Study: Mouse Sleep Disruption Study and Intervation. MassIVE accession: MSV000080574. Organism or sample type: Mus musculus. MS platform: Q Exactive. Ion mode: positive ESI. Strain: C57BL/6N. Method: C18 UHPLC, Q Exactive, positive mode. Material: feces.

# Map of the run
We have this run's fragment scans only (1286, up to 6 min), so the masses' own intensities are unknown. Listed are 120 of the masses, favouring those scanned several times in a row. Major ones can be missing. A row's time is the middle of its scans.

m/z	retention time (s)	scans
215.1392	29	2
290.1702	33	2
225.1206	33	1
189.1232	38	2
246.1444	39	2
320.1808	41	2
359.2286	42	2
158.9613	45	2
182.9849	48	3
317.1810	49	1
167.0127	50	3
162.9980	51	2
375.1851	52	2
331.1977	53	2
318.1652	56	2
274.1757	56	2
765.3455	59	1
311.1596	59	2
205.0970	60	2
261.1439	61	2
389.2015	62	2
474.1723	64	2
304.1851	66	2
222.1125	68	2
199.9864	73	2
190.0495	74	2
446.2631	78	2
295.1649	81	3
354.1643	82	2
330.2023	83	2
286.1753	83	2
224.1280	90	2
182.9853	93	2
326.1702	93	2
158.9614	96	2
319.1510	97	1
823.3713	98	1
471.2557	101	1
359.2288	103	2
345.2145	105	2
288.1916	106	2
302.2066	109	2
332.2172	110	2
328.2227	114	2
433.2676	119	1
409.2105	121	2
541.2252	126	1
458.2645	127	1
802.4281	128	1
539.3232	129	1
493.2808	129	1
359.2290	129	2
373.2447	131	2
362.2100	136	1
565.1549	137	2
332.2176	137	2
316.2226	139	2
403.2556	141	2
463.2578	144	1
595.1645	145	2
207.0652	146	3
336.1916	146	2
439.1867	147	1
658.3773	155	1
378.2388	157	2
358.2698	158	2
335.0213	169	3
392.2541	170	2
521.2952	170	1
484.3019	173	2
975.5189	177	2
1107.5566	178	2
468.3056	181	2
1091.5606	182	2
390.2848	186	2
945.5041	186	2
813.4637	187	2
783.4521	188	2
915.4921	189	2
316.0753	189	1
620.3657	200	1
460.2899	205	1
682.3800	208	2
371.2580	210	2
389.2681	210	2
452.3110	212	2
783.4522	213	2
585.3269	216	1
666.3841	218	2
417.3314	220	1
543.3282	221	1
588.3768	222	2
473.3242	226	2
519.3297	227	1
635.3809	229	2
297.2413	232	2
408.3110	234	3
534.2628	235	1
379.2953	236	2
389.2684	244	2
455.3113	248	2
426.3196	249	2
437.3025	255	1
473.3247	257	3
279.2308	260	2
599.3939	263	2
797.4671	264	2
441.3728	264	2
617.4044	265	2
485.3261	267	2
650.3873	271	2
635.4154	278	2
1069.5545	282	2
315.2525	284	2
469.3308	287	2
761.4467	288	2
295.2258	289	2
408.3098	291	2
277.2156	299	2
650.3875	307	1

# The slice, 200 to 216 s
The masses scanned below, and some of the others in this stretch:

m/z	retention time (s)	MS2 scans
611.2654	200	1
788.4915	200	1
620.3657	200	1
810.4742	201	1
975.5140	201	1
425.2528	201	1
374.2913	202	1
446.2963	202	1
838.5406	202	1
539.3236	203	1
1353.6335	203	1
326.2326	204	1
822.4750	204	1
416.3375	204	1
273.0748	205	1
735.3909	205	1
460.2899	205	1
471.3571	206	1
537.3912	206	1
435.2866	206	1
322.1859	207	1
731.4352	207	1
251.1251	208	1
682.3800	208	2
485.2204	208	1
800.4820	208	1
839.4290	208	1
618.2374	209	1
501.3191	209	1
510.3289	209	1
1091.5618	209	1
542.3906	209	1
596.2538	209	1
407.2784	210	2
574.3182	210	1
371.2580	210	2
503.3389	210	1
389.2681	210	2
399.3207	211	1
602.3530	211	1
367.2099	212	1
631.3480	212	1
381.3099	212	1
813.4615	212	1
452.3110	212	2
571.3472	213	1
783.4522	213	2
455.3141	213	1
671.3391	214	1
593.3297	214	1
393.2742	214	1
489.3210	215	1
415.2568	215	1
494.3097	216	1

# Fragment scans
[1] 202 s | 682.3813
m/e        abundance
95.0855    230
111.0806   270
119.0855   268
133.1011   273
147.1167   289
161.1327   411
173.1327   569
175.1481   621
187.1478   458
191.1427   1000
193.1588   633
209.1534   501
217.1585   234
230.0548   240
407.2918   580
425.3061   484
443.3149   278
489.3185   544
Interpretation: Ion formula probably C35H56NO12+. (p = 0.74).
Fragment ions:
- 95.0855 C7H11+
- 111.0806 C7H11O+
- 119.0855 C9H11+
- 133.1011 C10H13+
- 147.1167 C11H15+
- 161.1327 C12H17+
- 173.1327 C13H17+
- 175.1481 C13H19+
- 187.1478 C14H19+
- 191.1427 C13H19O+
- 193.1588 C13H21O+
- 209.1534 C13H21O2+
- 217.1585 C15H21O+
- 407.2918 C28H39O2+
- 425.3061 C28H41O3+
- 443.3149 C28H43O4+
- 489.3185 C29H45O6+ (C6H11NO6 lost)

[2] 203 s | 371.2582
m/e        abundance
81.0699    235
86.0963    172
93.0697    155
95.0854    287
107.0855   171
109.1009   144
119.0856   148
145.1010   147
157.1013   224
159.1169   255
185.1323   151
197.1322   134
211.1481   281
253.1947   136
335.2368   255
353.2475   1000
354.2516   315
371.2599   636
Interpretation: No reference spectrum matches. No confident formula. Precursor loses H2O to 353.2475, 2 H2O to 335.2368. By mass alone: 159.1169 C12H15+, 157.1013 C12H13+, 145.1010 C11H13+, 119.0856 C9H11+, 109.1009 C8H13+, 107.0855 C8H11+, 95.0854 C7H11+, 93.0697 C7H9+, 86.0963 C5H12N+, 81.0699 C6H9+.

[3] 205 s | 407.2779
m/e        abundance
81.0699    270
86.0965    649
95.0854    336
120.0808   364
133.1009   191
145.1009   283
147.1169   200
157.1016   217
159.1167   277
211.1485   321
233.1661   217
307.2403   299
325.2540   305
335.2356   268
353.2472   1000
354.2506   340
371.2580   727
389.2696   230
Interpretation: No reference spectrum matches. No confident formula. Precursor loses 2 H2O to 371.2580, 3 H2O to 353.2472. By mass alone: 159.1167 C12H15+, 157.1016 C12H13+, 147.1169 C11H15+, 145.1009 C11H13+, 133.1009 C10H13+, 120.0808 C8H10N+, 95.0854 C7H11+, 86.0965 C5H12N+, 81.0699 C6H9+.

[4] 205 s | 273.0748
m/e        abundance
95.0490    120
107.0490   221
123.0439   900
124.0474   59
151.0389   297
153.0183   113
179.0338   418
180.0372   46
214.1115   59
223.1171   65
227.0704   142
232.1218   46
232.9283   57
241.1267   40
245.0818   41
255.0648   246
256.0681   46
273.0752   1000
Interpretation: Tentatively BIDD:ER0071, O=C1c2c(O)cc(O)cc2OCC1c1ccc(O)cc1 (C15H12O5, [M+H]+). (p = 0.52). Likely class: Isoflavonoids.
Fragment ions:
- 95.0490 C6H7O+ (C9H6O4 lost)
- 107.0490 C7H7O+ (C8H6O4 lost)
- 123.0439 C7H7O2+ (C8H6O3 lost)
- 151.0389 C8H7O3+ (C7H6O2 lost)
- 153.0183 C7H5O4+ (C8H8O lost)
- 179.0338 C9H7O4+ (C6H6O lost)
- 227.0704 C14H11O3+ (CH2O2 lost)
- 245.0818 C14H13O4+ (CO lost)
- 255.0648 C15H11O4+ (H2O lost)
- 273.0752 C15H13O5+ precursor
Ranked candidates for C15H12O5 [M+H]+:
- 52% BIDD:ER0071, O=C1c2c(O)cc(O)cc2OCC1c1ccc(O)cc1
- 18% 6-Hydroxydihydrodaidzein, O=C1c2cc(O)c(O)cc2OCC1c1ccc(O)cc1
- 5% 8-Hydroxydihydrodaidzein, O=C1c2ccc(O)c(O)c2OCC1c1ccc(O)cc1
- 4% 7,8-dihydroxy-3-(4-hydroxyphenyl)-3,4-dihydrochromen-2-one, O=C1Oc2c(ccc(O)c2O)CC1c1ccc(O)cc1
- 21% not listed

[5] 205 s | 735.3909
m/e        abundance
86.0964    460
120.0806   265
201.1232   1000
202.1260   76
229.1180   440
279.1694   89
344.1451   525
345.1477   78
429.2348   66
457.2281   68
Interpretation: Likely formula C35H54N6O11 ([M+H]+, ion C35H55N6O11+). (p = 0.99).
Fragment ions:
- 86.0964 C5H12N+
- 120.0806 C8H10N+
- 201.1232 C9H17N2O3+
- 279.1694 C15H23N2O3+
- 457.2281 C20H33N4O8+

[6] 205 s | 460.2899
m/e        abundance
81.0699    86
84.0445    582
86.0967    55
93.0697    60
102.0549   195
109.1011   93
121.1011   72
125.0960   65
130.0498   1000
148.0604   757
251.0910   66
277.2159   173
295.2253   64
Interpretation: Likely formula C23H41NO8 ([M+H]+, ion C23H42NO8+). (p = 0.93). Likely class: Carboxylic acids and derivatives.
Fragment ions:
- 81.0699 C6H9+
- 84.0445 C4H6NO+
- 86.0967 C5H12N+
- 93.0697 C7H9+
- 102.0549 C4H8NO2+
- 109.1011 C8H13+
- 121.1011 C9H13+
- 125.0960 C8H13O+
- 130.0498 C5H8NO3+
- 148.0604 C5H10NO4+
- 251.0910 C13H15O5+
- 277.2159 C18H29O2+ (C5H13NO6 lost)
- 295.2253 C18H31O3+ (C5H11NO5 lost)

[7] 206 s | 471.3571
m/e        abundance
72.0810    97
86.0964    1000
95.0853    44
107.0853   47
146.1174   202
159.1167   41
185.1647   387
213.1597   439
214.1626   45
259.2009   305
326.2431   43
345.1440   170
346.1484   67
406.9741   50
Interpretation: Likely formula C24H46N4O5 ([M+H]+, ion C24H47N4O5+). (p = 0.90).
Fragment ions:
- 72.0810 C4H10N+
- 86.0964 C5H12N+
- 95.0853 C7H11+
- 107.0853 C8H11+
- 146.1174 C7H16NO2+
- 159.1167 C12H15+
- 185.1647 C10H21N2O+
- 213.1597 C11H21N2O2+
- 259.2009 C13H27N2O3+
- 326.2431 C17H32N3O3+ (C7H15NO2 lost)

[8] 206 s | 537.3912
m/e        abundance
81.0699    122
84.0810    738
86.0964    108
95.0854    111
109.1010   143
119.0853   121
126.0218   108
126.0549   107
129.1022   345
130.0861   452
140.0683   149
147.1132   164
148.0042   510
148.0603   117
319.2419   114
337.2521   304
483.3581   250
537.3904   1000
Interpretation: Likely Lys-CA, CC(CCC(=O)NC(CCCCN)C(=O)O)C1CCC2C3C(O)CC4CC(O)CCC4(C)C3CC(O)C12C or a close isomer (C30H52N2O6, [M+H]+). (p = 0.77).
Fragment ions:
- 81.0699 C6H9+
- 84.0810 C5H10N+
- 86.0964 C5H12N+
- 95.0854 C7H11+
- 109.1010 C8H13+
- 119.0853 C9H11+
- 126.0549 C6H8NO2+
- 129.1022 C6H13N2O+
- 130.0861 C6H12NO2+
- 147.1132 C6H15N2O2+
- 148.0603 C5H10NO4+
- 483.3581 C30H47N2O3+ (3 H2O lost)
- 537.3904 C30H53N2O6+ precursor
Ranked candidates for C30H52N2O6 [M+H]+:
- 30% Lys-CA, CC(CCC(=O)NC(CCCCN)C(=O)O)C1CCC2C3C(O)CC4CC(O)CCC4(C)C3CC(O)C12C
- 70% not listed

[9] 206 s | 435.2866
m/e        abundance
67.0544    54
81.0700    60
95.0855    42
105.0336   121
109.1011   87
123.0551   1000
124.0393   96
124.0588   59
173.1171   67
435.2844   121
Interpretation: Ion formula probably C24H39N2O5+. A better scan would help confirm this. (p = 0.67).
Fragment ions:
- 67.0544 C5H7+
- 81.0700 C6H9+
- 95.0855 C7H11+
- 105.0336 C7H5O+
- 109.1011 C8H13+
- 123.0551 C6H7N2O+
- 124.0393 C6H6NO2+
- 173.1171 C9H17O3+
- 435.2844 C24H39N2O5+ precursor

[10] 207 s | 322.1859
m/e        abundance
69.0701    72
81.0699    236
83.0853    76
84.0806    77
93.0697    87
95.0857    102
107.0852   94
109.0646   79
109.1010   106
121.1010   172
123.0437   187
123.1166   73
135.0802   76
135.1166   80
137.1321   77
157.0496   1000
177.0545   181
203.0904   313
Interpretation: Ion formula probably C14H28NO7+. (p = 0.53).
Fragment ions:
- 69.0701 C5H9+
- 81.0699 C6H9+
- 83.0853 C6H11+
- 84.0806 C5H10N+
- 93.0697 C7H9+
- 95.0857 C7H11+
- 107.0852 C8H11+
- 109.0646 C7H9O+
- 109.1010 C8H13+
- 121.1010 C9H13+
- 123.0437 C7H7O2+
- 123.1166 C9H15+ (C5H13NO7 lost)
- 135.0802 C9H11O+
- 135.1166 C10H15+
- 137.1321 C10H17+ (C4H11NO7 lost)
- 157.0496 C7H9O4+
- 177.0545 C10H9O3+
- 203.0904 C9H15O5+ (C5H13NO2 lost)

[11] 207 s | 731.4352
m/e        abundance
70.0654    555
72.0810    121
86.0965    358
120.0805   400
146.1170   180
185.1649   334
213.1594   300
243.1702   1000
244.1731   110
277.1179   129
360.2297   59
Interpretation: Ion formula C37H59N6O9+; adduct and structure open. (p = 0.98). Likely class: Polypeptides.
Fragment ions:
- 70.0654 C4H8N+
- 72.0810 C4H10N+
- 86.0965 C5H12N+
- 120.0805 C8H10N+
- 146.1170 C7H16NO2+
- 185.1649 C10H21N2O+
- 213.1594 C11H21N2O2+
- 243.1702 C12H23N2O3+

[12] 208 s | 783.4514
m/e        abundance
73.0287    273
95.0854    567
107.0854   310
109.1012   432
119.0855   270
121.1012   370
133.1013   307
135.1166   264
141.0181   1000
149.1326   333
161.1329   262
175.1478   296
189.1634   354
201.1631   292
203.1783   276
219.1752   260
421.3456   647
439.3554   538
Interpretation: Likely formula C41H66O14 ([M+H]+, ion C41H67O14+). A better scan would help confirm this. (p = 0.91).
Fragment ions:
- 73.0287 C3H5O2+
- 95.0854 C7H11+
- 107.0854 C8H11+
- 109.1012 C8H13+
- 119.0855 C9H11+
- 121.1012 C9H13+
- 133.1013 C10H13+
- 135.1166 C10H15+
- 141.0181 C6H5O4+
- 149.1326 C11H17+
- 161.1329 C12H17+
- 175.1478 C13H19+
- 189.1634 C14H21+
- 201.1631 C15H21+
- 203.1783 C15H23+
- 219.1752 C15H23O+
- 421.3456 C30H45O+
- 439.3554 C30H47O2+

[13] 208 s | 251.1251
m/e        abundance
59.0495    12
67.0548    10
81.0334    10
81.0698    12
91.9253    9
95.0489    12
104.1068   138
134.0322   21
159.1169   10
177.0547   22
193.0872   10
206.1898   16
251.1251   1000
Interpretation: Ion formula C12H20NaO4+; adduct and structure open. A better scan would help confirm this.

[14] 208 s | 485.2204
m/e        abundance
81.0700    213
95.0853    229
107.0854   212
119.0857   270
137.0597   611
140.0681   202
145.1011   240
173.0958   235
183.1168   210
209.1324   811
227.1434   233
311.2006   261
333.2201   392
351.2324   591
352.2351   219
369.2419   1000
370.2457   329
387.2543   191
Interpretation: Likely formula C24H36O8S ([M+H]+, ion C24H37O8S+). (p = 0.83).
Fragment ions:
- 81.0700 C6H9+
- 95.0853 C7H11+
- 107.0854 C8H11+
- 119.0857 C9H11+
- 137.0597 C8H9O2+
- 145.1011 C11H13+
- 173.0958 C12H13O+
- 183.1168 C14H15+
- 209.1324 C16H17+
- 227.1434 C16H19O+
- 311.2006 C21H27O2+
- 387.2543 C24H35O4+ (H2O4S lost)

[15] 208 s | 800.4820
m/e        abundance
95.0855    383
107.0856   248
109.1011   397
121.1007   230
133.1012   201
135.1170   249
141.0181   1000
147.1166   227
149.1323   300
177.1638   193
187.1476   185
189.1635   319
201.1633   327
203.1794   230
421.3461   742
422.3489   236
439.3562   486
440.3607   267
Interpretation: Elutes with scan 12, and the two masses fit one molecule, C41H66O14, as [M+H]+ there and [M+NH4]+ here. That would make the ion C41H70NO14+.
Fragment ions:
- 95.0855 C7H11+
- 107.0856 C8H11+
- 109.1011 C8H13+
- 121.1007 C9H13+
- 133.1012 C10H13+
- 135.1170 C10H15+
- 141.0181 C6H5O4+
- 147.1166 C11H15+
- 149.1323 C11H17+
- 177.1638 C13H21+
- 187.1476 C14H19+
- 189.1635 C14H21+
- 201.1633 C15H21+
- 203.1794 C15H23+
- 421.3461 C30H45O+
- 439.3562 C30H47O2+

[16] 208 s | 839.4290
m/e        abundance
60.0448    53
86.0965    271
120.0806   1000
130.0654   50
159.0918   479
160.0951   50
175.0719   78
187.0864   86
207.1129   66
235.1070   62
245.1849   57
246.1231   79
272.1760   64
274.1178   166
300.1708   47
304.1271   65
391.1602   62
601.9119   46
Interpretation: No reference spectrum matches. No confident formula. By mass alone: 159.0918 C10H11N2+, 130.0654 C9H8N+, 120.0806 C8H10N+, 86.0965 C5H12N+, 60.0448 C2H6NO+.

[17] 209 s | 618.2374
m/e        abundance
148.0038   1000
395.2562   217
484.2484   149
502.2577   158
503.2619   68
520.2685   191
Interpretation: Tentatively 3-Sulfocholyltaurine, CC(CCC(=O)NCCS(=O)(=O)O)C1CCC2C3C(O)CC4CC(OS(=O)(=O)O)CCC4(C)C3CC(O)C12C or a related isomer (C26H45NO10S2, [M+Na]+). (p = 0.51). Likely class: Steroids and steroid derivatives.
Fragment ions:
- 520.2685 C26H43NNaO6S+ (H2O4S lost)
Ranked candidates for C26H45NO10S2 [M+Na]+:
- 10% 3-Sulfocholyltaurine, CC(CCC(=O)NCCS(=O)(=O)O)C1CCC2C3C(O)CC4CC(OS(=O)(=O)O)CCC4(C)C3CC(O)C12C
- 9% CC(CCC(=O)NCCS(=O)(=O)O)C1CCC2C3C(OS(=O)(=O)O)CC4CC(O)CCC4(C)C3CC(O)C12C
- 7% CC(CCC(=O)NCCS(=O)(=O)O)C1CCC2C3C(OS(=O)(=O)O)C(O)C4CC(O)CCC4(C)C3CCC12C
- 74% not listed

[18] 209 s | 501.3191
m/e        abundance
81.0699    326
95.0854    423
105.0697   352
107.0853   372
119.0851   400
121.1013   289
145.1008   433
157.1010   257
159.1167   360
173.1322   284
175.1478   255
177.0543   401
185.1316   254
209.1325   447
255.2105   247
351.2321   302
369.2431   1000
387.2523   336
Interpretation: Ion formula C30H45O6+; adduct and structure open. (p = 1.00).
Fragment ions:
- 81.0699 C6H9+
- 95.0854 C7H11+
- 105.0697 C8H9+
- 107.0853 C8H11+
- 119.0851 C9H11+
- 121.1013 C9H13+
- 145.1008 C11H13+
- 157.1010 C12H13+
- 159.1167 C12H15+
- 173.1322 C13H17+
- 175.1478 C13H19+
- 177.0543 C10H9O3+
- 185.1316 C14H17+
- 209.1325 C16H17+
- 255.2105 C19H27+
- 351.2321 C24H31O2+ (C6H14O4 lost)
- 369.2431 C24H33O3+ (C6H12O3 lost)
- 387.2523 C24H35O4+ (C6H10O2 lost)

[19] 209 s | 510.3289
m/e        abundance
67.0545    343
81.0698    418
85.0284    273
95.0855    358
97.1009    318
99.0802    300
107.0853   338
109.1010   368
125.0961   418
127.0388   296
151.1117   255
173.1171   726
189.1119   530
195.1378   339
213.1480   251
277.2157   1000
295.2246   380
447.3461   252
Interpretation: Likely formula C24H44O10 ([M+NH4]+, ion C24H48NO10+). (p = 0.88).
Fragment ions:
- 67.0545 C5H7+
- 81.0698 C6H9+
- 85.0284 C4H5O2+
- 95.0855 C7H11+
- 97.1009 C7H13+
- 99.0802 C6H11O+
- 107.0853 C8H11+
- 109.1010 C8H13+
- 125.0961 C8H13O+
- 127.0388 C6H7O3+
- 151.1117 C10H15O+
- 173.1171 C9H17O3+
- 189.1119 C9H17O4+
- 195.1378 C12H19O2+
- 213.1480 C12H21O3+
- 277.2157 C18H29O2+

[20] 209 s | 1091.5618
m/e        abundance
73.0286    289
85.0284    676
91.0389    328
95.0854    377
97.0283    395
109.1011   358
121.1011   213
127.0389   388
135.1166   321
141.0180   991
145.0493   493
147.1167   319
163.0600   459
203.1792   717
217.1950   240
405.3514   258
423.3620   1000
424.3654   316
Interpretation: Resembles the [M+H]+ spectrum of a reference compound (CC1(C)CC2C3=CCC4C5(C)CCC(OC6OC(C(=O)O)C(O)C(O)C6OC6OC(CO)C(O)C(O)C6O)C(C)(CO)C5CCC4(C)C3(C)CCC2(C)C(OC2OCC(O)C(OC3OC(CO)C(O)C(O)C3O)C2O)C1O, m/z 1107.5582); the precursor differs by -O. Likely C53H86O23, observed as [M+H]+. Treat the relationship as a lead only.
Fragment ions:
- 85.0284 C4H5O2+
- 91.0389 C3H7O3+
- 95.0854 C7H11+
- 97.0283 C5H5O2+
- 109.1011 C8H13+
- 121.1011 C9H13+
- 127.0389 C6H7O3+
- 135.1166 C10H15+
- 141.0180 C6H5O4+
- 145.0493 C6H9O4+
- 147.1167 C11H15+
- 163.0600 C6H11O5+
- 203.1792 C15H23+
- 405.3514 C30H45+
- 423.3620 C30H47O+

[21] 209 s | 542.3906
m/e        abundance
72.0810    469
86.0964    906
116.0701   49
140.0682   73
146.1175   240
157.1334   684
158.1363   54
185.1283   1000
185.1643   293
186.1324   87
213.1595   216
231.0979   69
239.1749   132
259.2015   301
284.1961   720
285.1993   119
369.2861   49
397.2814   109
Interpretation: Likely formula C27H51N5O6 ([M+H]+, ion C27H52N5O6+). (p = 0.91).
Fragment ions:
- 72.0810 C4H10N+
- 86.0964 C5H12N+
- 116.0701 C5H10NO2+
- 146.1175 C7H16NO2+
- 157.1334 C8H17N2O+
- 185.1283 C9H17N2O2+
- 185.1643 C10H21N2O+
- 213.1595 C11H21N2O2+
- 231.0979 C9H15N2O5+
- 239.1749 C13H23N2O2+
- 259.2015 C13H27N2O3+
- 284.1961 C14H26N3O3+
- 369.2861 C19H37N4O3+ (C8H15NO3 lost)
- 397.2814 C20H37N4O4+ (C7H15NO2 lost)

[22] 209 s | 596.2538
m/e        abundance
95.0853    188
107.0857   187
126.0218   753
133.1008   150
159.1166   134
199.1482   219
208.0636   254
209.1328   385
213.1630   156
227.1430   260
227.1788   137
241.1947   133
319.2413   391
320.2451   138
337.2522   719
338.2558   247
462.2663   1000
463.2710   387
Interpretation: Elutes with scan 17, and the two masses fit one molecule, C26H45NO10S2, as [M+Na]+ there and [M+H]+ here. Tentatively 3-Sulfocholyltaurine, CC(CCC(=O)NCCS(=O)(=O)O)C1CCC2C3C(O)CC4CC(OS(=O)(=O)O)CCC4(C)C3CC(O)C12C or a related isomer (C26H45NO10S2, [M+H]+). (p = 0.52).
Fragment ions:
- 95.0853 C7H11+
- 107.0857 C8H11+
- 126.0218 C2H8NO3S+
- 133.1008 C10H13+
- 159.1166 C12H15+
- 199.1482 C15H19+
- 208.0636 C7H14NO4S+
- 209.1328 C16H17+
- 213.1630 C16H21+
- 227.1430 C16H19O+
- 227.1788 C17H23+
- 241.1947 C18H25+
- 319.2413 C24H31+
- 337.2522 C24H33O+
Ranked candidates for C26H45NO10S2 [M+H]+:
- 31% 3-Sulfocholyltaurine, CC(CCC(=O)NCCS(=O)(=O)O)C1CCC2C3C(O)CC4CC(OS(=O)(=O)O)CCC4(C)C3CC(O)C12C
- 12% CC(CCC(=O)NCCS(=O)(=O)O)C1CCC2C3C(OS(=O)(=O)O)CC4CC(O)CCC4(C)C3CC(O)C12C
- 4% CC(CCC(=O)NCCS(=O)(=O)O)C1CCC2C3C(OS(=O)(=O)O)C(O)C4CC(O)CCC4(C)C3CCC12C
- 53% not listed

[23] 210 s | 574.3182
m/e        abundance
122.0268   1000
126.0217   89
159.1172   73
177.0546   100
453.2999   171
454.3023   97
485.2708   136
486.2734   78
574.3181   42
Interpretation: Ion formula probably C28H48NO11+. The call may need more than this one scan. Some main peaks are unassigned, so the spectrum may be mixed.

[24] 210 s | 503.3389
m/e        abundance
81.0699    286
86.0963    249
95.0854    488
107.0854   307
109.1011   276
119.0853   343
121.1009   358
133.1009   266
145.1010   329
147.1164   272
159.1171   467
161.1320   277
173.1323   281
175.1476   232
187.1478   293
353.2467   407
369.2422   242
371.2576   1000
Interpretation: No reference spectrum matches. No confident formula. By mass alone: 173.1323 C13H17+, 161.1320 C12H17+, 159.1171 C12H15+, 147.1164 C11H15+, 145.1010 C11H13+, 133.1009 C10H13+, 121.1009 C9H13+, 119.0853 C9H11+, 109.1011 C8H13+, 107.0854 C8H11+, 95.0854 C7H11+, 86.0963 C5H12N+, 81.0699 C6H9+.

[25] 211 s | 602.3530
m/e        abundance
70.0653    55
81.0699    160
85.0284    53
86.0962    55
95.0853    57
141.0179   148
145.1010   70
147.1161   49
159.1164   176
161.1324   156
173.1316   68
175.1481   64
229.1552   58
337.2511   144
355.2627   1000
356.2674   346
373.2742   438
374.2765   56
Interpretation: Ion formula C30H52NO11+; adduct and structure open.

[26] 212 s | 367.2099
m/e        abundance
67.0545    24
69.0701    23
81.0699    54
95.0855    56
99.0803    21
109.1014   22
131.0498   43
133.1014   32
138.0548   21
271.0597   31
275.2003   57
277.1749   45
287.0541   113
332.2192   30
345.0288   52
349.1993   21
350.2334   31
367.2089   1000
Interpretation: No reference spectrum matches. No confident formula. Precursor loses H2O to 349.1993. By mass alone: 133.1014 C10H13+, 109.1014 C8H13+, 95.0855 C7H11+, 81.0699 C6H9+, 69.0701 C5H9+, 67.0545 C5H7+.

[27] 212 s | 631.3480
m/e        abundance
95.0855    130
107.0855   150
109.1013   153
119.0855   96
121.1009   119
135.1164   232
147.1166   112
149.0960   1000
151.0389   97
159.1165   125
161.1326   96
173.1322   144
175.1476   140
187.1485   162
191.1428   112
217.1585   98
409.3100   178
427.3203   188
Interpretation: Ion formula probably C35H51O10+. (p = 0.53).
Fragment ions:
- 95.0855 C7H11+
- 107.0855 C8H11+
- 109.1013 C8H13+
- 119.0855 C9H11+
- 121.1009 C9H13+
- 135.1164 C10H15+
- 147.1166 C11H15+
- 149.0960 C10H13O+
- 151.0389 C8H7O3+
- 159.1165 C12H15+
- 161.1326 C12H17+
- 173.1322 C13H17+
- 175.1476 C13H19+
- 187.1485 C14H19+
- 191.1428 C13H19O+
- 217.1585 C15H21O+
- 409.3100 C28H41O2+
- 427.3203 C28H43O3+

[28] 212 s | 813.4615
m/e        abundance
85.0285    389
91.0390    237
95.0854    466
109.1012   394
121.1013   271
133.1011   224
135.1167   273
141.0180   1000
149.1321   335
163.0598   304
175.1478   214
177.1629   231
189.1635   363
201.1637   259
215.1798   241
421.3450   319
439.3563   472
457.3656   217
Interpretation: Tentatively Kudzusaponin SA1, CC1(C)CC2C3=CCC4C5(C)CCC(OC6OC(C(=O)O)C(O)C(O)C6OC6OC(CO)C(O)C(O)C6O)C(C)(CO)C5CCC4(C)C3(C)CCC2(C)C(O)C1O or a related isomer (C42H68O15, [M+H]+). (p = 0.52).
Fragment ions:
- 85.0285 C4H5O2+
- 91.0390 C3H7O3+
- 95.0854 C7H11+
- 109.1012 C8H13+
- 121.1013 C9H13+
- 133.1011 C10H13+
- 135.1167 C10H15+
- 141.0180 C6H5O4+
- 149.1321 C11H17+
- 163.0598 C6H11O5+
- 175.1478 C13H19+
- 177.1629 C13H21+
- 189.1635 C14H21+
- 201.1637 C15H21+
- 215.1798 C16H23+
- 421.3450 C30H45O+
- 439.3563 C30H47O2+
- 457.3656 C30H49O3+
Ranked candidates for C42H68O15 [M+H]+:
- 9% Kudzusaponin SA1, CC1(C)CC2C3=CCC4C5(C)CCC(OC6OC(C(=O)O)C(O)C(O)C6OC6OC(CO)C(O)C(O)C6O)C(C)(CO)C5CCC4(C)C3(C)CCC2(C)C(O)C1O
- 5% CC1(CO)CCC2(CO)C(O)CC3(C)C(=CCC4C5(C)CCC(OC6OC(C(=O)O)C(O)C(OC7OC(CO)C(O)C(O)C7O)C6O)C(C)(C)C5CCC43C)C2C1
- 86% not listed

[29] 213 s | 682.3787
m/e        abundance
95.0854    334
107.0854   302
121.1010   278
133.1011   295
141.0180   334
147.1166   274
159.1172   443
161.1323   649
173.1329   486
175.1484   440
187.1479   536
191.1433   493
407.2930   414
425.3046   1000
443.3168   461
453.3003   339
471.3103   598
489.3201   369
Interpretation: Likely formula C35H52O12 ([M+NH4]+, ion C35H56NO12+). (p = 0.72).
Fragment ions:
- 95.0854 C7H11+
- 107.0854 C8H11+
- 121.1010 C9H13+
- 133.1011 C10H13+
- 141.0180 C6H5O4+
- 147.1166 C11H15+
- 159.1172 C12H15+
- 161.1323 C12H17+
- 173.1329 C13H17+
- 175.1484 C13H19+
- 187.1479 C14H19+
- 191.1433 C13H19O+
- 407.2930 C28H39O2+
- 425.3046 C28H41O3+
- 443.3168 C28H43O4+
- 453.3003 C29H41O4+
- 471.3103 C29H43O5+
- 489.3201 C29H45O6+ (C6H11NO6 lost)

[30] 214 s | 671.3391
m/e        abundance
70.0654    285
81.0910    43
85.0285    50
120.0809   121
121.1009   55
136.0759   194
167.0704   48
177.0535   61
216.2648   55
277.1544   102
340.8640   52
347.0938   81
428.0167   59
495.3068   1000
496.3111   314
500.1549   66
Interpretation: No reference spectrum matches. No confident formula. Precursor loses C6H8O6 to 495.3068. By mass alone: 136.0759 C8H10NO+, 121.1009 C9H13+, 120.0809 C8H10N+, 85.0285 C4H5O2+, 70.0654 C4H8N+.

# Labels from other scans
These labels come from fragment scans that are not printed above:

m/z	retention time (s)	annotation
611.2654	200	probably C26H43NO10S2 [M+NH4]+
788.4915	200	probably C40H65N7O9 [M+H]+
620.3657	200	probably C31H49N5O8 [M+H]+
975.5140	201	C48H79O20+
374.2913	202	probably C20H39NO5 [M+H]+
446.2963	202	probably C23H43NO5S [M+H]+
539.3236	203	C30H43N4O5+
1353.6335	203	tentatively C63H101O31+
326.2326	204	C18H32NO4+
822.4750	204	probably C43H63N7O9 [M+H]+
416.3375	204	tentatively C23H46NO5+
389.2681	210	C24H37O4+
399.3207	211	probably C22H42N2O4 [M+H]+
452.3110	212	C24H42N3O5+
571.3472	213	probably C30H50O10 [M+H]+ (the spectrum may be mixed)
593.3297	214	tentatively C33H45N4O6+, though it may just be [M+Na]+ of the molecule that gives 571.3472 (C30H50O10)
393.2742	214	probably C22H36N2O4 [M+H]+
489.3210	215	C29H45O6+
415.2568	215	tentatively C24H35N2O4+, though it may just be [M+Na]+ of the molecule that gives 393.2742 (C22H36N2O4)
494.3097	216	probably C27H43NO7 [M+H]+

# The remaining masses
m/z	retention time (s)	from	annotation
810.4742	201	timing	probably [M+Na]+ of the molecule that gives 788.4915 (C40H65N7O9)
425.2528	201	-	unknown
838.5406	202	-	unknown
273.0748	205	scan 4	tentatively BIDD:ER0071, C15H12O5 [M+H]+
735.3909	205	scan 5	probably C35H54N6O11 [M+H]+
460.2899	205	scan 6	probably C23H41NO8 [M+H]+
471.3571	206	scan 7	probably C24H46N4O5 [M+H]+
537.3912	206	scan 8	likely Lys-CA or an isomer, C30H52N2O6 [M+H]+
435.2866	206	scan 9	tentatively C24H39N2O5+
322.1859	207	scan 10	tentatively C14H28NO7+
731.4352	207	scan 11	C37H59N6O9+
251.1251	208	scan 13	probably C12H20NaO4+
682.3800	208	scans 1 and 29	probably C35H52O12 [M+NH4]+
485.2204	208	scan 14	probably C24H36O8S [M+H]+
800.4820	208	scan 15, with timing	probably [M+NH4]+ of the molecule that gives 783.4522 (C41H66O14)
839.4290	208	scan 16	unknown
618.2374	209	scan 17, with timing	probably [M+Na]+ of the molecule that gives 596.2538 (tentatively 3-Sulfocholyltaurine or an isomer)
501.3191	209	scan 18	C30H45O6+
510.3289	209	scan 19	probably C24H44O10 [M+NH4]+
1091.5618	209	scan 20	probably C53H86O23 [M+H]+
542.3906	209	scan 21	probably C27H51N5O6 [M+H]+
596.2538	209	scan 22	tentatively 3-Sulfocholyltaurine or an isomer, C26H45NO10S2 [M+H]+
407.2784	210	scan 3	unknown
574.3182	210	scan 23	tentatively C28H48NO11+ (the spectrum may be mixed)
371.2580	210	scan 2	unknown
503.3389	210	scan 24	unknown
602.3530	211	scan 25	probably C30H52NO11+
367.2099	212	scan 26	unknown
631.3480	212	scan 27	tentatively C35H51O10+
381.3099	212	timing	probably [M+H-H2O]+ of the molecule that gives 399.3207 (C22H42N2O4)
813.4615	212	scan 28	tentatively Kudzusaponin SA1 or an isomer, C42H68O15 [M+H]+
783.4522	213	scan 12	probably C41H66O14 [M+H]+
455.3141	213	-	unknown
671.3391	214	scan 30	unknown

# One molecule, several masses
- At 200 s, 2 masses probably come from one molecule, C40H65N7O9: 788.4915 [M+H]+ and 810.4742 [M+Na]+.
- At 209 s, 2 masses probably come from one molecule, tentatively 3-Sulfocholyltaurine or an isomer (C26H45NO10S2): 596.2538 [M+H]+ and 618.2374 [M+Na]+.
- At 211 s, 2 masses probably come from one molecule, C22H42N2O4: 399.3207 [M+H]+ and 381.3099 [M+H-H2O]+.
- At 213 s, 2 masses probably come from one molecule, C41H66O14: 783.4522 [M+H]+ and 800.4820 [M+NH4]+.